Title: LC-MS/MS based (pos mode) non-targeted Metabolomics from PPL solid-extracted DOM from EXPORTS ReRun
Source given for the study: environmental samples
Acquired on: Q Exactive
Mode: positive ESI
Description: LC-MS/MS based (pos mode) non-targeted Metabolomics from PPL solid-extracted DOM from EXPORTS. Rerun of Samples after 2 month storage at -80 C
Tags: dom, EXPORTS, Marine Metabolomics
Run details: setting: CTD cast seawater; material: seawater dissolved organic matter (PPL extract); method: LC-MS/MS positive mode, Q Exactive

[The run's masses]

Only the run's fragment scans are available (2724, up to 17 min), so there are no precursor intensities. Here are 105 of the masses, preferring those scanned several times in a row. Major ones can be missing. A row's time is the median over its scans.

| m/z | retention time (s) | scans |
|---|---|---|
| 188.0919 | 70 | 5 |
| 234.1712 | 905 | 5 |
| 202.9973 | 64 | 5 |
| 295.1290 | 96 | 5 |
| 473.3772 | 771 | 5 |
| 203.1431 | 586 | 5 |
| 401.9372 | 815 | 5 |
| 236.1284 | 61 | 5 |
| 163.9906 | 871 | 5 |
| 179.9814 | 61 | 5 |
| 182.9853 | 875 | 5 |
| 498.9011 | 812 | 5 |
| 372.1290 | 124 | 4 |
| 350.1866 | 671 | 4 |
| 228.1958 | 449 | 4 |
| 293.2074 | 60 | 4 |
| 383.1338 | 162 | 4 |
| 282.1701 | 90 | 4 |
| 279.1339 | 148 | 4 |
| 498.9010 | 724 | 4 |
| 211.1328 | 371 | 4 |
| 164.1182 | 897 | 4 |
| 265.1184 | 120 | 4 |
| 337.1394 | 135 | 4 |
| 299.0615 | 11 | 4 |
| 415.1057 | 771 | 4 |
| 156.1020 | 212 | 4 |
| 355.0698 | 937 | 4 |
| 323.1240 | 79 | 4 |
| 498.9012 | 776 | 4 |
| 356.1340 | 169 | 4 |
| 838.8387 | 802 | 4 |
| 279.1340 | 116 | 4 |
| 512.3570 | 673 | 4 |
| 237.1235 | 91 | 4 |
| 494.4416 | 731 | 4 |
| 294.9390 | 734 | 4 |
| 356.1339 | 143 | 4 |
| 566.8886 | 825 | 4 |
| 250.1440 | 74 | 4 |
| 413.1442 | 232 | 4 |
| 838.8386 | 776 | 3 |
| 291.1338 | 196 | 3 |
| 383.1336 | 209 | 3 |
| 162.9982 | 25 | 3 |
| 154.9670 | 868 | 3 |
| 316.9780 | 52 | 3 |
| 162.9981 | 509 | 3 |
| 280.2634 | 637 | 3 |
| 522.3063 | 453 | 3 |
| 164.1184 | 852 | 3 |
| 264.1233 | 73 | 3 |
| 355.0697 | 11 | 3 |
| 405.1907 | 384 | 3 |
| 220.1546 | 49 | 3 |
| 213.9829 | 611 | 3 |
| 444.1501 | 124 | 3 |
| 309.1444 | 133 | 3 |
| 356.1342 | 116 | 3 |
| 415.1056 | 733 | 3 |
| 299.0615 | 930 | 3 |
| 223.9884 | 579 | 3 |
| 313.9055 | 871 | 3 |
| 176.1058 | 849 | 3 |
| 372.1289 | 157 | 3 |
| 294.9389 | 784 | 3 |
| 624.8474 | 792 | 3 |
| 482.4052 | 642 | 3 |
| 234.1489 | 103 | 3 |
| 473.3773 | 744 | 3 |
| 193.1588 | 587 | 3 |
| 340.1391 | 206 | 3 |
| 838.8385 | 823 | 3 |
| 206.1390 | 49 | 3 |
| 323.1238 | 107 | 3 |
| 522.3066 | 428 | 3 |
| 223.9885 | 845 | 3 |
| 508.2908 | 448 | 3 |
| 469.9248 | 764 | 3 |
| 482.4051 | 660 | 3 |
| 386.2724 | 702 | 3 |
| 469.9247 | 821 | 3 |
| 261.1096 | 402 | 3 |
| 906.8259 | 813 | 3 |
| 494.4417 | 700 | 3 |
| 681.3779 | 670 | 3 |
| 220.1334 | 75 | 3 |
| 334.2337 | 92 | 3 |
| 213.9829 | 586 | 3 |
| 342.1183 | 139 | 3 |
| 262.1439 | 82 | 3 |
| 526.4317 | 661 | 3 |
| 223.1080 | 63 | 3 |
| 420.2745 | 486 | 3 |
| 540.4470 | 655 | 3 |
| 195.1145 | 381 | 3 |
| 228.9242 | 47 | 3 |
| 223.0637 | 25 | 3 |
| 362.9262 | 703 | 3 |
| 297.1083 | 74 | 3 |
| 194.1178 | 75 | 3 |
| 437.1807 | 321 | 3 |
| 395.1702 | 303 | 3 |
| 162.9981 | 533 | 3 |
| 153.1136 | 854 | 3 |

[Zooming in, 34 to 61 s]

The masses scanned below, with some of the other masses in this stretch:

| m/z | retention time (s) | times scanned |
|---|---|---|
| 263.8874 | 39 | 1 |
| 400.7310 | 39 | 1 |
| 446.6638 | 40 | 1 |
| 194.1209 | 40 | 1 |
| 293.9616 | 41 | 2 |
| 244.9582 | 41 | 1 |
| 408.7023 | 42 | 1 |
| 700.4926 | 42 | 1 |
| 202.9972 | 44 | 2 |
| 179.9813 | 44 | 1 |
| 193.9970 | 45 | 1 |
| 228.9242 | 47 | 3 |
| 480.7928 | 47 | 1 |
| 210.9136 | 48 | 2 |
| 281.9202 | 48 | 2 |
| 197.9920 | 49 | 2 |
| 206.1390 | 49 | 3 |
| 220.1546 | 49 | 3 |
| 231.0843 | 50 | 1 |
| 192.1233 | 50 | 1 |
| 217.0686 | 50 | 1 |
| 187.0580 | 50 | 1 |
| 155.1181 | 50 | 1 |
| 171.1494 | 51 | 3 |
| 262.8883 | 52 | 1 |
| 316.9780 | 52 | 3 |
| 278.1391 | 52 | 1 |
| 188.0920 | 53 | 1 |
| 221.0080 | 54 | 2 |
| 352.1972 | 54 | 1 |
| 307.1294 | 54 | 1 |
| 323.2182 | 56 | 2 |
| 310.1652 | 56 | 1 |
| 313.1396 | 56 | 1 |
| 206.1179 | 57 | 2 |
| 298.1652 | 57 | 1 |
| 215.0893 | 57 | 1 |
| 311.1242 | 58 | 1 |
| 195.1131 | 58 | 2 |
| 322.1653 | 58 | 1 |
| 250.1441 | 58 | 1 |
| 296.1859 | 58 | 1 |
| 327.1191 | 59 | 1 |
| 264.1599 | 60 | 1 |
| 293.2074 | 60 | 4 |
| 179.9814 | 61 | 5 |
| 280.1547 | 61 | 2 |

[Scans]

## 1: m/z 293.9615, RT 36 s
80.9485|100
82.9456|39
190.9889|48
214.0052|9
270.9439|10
Reads as inorganic or metal-containing ion.

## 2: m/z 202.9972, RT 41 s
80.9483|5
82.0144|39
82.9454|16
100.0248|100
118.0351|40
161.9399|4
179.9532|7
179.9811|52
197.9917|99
Likely magnesium adduct ion: MgC4H7N2O4S+.

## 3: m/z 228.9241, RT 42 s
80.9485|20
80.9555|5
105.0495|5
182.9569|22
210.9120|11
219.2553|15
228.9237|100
Reads as inorganic or metal-containing ion.

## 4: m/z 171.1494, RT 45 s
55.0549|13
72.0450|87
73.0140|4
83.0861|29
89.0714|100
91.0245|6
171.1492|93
Ion C9H19N2O+, likely [M+H]+ of C9H18N2O; structure open.
Candidates for C9H18N2O [M+H]+, with the chance of each: 3-Cyclohexyl-1,1-dimethylurea, CN(C)C(=O)NC1CCCCC1: 0.14; none of these: 0.86
Peaks: 171.1492 precursor; 89.0714 C3H9N2O+ loss of C6H10; 83.0861 C6H11+ loss of C3H8N2O; 72.0450 C3H6NO+ loss of C6H13N; 55.0549 C4H7+

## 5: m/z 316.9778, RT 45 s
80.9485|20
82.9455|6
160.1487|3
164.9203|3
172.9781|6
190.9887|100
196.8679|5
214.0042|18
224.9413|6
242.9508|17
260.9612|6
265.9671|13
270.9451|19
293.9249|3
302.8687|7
Reads as inorganic or metal-containing ion.

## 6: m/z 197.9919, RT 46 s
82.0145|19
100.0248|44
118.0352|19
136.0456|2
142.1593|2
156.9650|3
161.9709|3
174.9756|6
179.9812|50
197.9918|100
Losses from the precursor: H2O to 179.9812, SO3 to 118.0352. No formula scored well. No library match.

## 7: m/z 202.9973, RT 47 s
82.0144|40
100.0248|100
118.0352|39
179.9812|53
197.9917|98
Likely magnesium adduct ion: MgC4H7N2O4S+.

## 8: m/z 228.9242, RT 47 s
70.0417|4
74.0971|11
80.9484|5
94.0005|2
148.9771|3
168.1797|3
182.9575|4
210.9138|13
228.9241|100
Reads as inorganic or metal-containing ion.

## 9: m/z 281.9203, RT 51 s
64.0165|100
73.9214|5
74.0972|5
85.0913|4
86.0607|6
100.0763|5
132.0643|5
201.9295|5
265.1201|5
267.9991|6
No formula scored well. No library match.

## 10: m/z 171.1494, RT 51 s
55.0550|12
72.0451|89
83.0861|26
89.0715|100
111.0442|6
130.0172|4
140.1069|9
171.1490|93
Ion C9H19N2O+, likely [M+H]+ of C9H18N2O; structure open.
Candidates for C9H18N2O [M+H]+, with the chance of each: 3-Cyclohexyl-1,1-dimethylurea, CN(C)C(=O)NC1CCCCC1: 0.14; none of these: 0.86
Peaks: 171.1490 precursor; 140.1069 C8H14NO+ loss of CH5N; 89.0715 C3H9N2O+ loss of C6H10; 83.0861 C6H11+ loss of C3H8N2O; 72.0451 C3H6NO+ loss of C6H13N; 55.0550 C4H7+

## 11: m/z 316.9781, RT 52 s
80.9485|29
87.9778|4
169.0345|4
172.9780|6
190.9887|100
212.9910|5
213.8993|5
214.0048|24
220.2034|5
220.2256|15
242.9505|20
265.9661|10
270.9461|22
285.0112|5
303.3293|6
Reads as inorganic or metal-containing ion.

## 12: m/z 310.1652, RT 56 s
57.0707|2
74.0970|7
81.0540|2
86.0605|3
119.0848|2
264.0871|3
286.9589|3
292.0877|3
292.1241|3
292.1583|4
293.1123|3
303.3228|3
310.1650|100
Ion formula probably C16H24NO5+. A better scan would help confirm this.

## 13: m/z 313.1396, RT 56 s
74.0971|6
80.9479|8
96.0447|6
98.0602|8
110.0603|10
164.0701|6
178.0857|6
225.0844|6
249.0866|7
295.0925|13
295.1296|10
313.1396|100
Ion formula probably C14H21N2O6+. A better scan would help confirm this.
Peaks: 313.1396 precursor; 295.1296 C14H19N2O5+ loss of H2O; 164.0701 C9H10NO2+; 110.0603 C6H8NO+; 98.0602 C5H8NO+; 96.0447 C5H6NO+; 74.0971 C4H12N+

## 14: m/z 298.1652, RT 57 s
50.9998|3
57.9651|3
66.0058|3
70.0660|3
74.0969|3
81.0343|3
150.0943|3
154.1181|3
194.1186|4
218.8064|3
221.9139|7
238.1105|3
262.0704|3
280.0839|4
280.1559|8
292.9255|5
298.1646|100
Ion formula probably C15H24NO5+. A better scan would help confirm this.

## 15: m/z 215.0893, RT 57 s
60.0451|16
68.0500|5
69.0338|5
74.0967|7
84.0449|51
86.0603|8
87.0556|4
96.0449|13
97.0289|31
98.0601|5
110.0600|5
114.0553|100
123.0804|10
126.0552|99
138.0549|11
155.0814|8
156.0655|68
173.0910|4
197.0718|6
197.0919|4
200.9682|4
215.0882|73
Low-mass fragments fit 156.0655 C7H10NO3+, 96.0449 C5H6NO+, 86.0603 C4H8NO+, 84.0449 C4H6NO+, 68.0500 C4H6N+. Commonly read as 84.0449 (glutamate or glutamine fragment), though other structures fit. No formula scored well. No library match.

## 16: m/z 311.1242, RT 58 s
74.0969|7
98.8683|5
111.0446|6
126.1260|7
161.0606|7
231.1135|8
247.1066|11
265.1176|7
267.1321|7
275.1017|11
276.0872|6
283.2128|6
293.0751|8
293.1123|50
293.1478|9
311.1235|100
Ion formula C14H19N2O6+; adduct and structure open. A better scan would help confirm this.

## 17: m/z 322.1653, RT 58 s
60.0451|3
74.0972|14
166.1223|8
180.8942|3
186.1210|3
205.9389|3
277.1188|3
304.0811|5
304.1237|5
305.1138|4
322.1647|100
Ion formula probably C17H24NO5+. A better scan would help confirm this.

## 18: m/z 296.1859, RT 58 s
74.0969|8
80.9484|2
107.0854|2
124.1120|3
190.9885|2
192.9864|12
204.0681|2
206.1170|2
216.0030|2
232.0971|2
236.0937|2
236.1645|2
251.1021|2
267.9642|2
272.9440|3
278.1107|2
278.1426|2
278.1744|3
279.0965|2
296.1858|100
Ion formula probably C16H26NO4+. A better scan would help confirm this.

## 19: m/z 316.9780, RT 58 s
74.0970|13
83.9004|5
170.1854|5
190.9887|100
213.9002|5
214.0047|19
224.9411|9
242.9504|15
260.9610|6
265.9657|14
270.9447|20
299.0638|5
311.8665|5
Reads as inorganic or metal-containing ion.

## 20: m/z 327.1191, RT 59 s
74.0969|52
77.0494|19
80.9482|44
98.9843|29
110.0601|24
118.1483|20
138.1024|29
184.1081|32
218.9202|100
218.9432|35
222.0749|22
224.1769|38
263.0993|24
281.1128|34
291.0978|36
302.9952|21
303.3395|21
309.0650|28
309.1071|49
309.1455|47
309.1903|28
Ion formula probably C14H19N2O7+. A better scan would help confirm this.

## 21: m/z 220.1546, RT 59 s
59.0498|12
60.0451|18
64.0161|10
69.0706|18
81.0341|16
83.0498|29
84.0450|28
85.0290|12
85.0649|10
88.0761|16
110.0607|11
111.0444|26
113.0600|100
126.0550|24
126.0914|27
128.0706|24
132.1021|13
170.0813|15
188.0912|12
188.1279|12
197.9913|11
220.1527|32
Ion formula probably C10H22NO4+. A better scan would help confirm this.
Peaks: 220.1527 precursor; 188.1279 C9H18NO3+ loss of CH4O; 132.1021 C6H14NO2+ loss of C4H8O2; 126.0914 C7H12NO+; 113.0600 C6H9O2+; 111.0444 C6H7O2+; 110.0607 C6H8NO+; 88.0761 C4H10NO+; 85.0649 C5H9O+; 85.0290 C4H5O2+; 84.0450 C4H6NO+; 83.0498 C5H7O+; 81.0341 C5H5O+; 69.0706 C5H9+; 60.0451 C2H6NO+; 59.0498 C3H7O+

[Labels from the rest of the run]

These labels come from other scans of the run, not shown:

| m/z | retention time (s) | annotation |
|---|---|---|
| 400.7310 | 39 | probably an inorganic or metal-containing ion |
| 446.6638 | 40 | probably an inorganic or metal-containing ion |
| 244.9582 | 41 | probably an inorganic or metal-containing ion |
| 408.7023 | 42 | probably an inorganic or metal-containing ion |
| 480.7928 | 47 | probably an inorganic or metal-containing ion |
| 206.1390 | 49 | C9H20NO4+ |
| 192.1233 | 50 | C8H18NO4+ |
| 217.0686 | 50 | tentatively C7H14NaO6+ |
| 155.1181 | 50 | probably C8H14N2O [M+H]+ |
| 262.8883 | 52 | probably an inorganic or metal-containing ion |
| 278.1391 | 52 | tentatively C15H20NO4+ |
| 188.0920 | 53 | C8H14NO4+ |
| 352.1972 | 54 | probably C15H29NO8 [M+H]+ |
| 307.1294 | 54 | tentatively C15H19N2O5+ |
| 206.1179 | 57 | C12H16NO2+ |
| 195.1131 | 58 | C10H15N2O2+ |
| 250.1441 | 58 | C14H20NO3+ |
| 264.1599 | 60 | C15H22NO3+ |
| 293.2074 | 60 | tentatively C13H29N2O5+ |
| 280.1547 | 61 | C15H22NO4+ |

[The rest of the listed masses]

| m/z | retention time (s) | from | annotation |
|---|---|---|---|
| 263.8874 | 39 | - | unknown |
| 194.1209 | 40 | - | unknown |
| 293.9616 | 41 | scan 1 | probably an inorganic or metal-containing ion |
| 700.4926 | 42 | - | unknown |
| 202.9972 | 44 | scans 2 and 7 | probably a magnesium adduct ion |
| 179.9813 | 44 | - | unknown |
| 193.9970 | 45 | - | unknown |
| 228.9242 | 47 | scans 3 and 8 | probably an inorganic or metal-containing ion |
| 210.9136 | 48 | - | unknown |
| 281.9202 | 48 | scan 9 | unknown |
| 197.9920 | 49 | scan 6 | unknown |
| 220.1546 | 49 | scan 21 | tentatively C10H22NO4+ |
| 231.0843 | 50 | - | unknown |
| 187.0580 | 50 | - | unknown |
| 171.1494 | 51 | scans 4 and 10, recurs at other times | probably C9H18N2O [M+H]+ (perhaps background, or a peak's tail) |
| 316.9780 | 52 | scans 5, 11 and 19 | probably an inorganic or metal-containing ion |
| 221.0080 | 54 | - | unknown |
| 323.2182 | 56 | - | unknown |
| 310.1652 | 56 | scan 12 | tentatively C16H24NO5+ |
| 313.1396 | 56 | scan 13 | tentatively C14H21N2O6+ |
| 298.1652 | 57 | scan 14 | tentatively C15H24NO5+ |
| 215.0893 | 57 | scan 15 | unknown |
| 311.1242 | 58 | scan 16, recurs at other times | probably C14H19N2O6+ (perhaps background, or a peak's tail) |
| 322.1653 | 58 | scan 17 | tentatively C17H24NO5+ |
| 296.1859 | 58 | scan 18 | tentatively C16H26NO4+ |
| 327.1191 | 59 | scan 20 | tentatively C14H19N2O7+ |
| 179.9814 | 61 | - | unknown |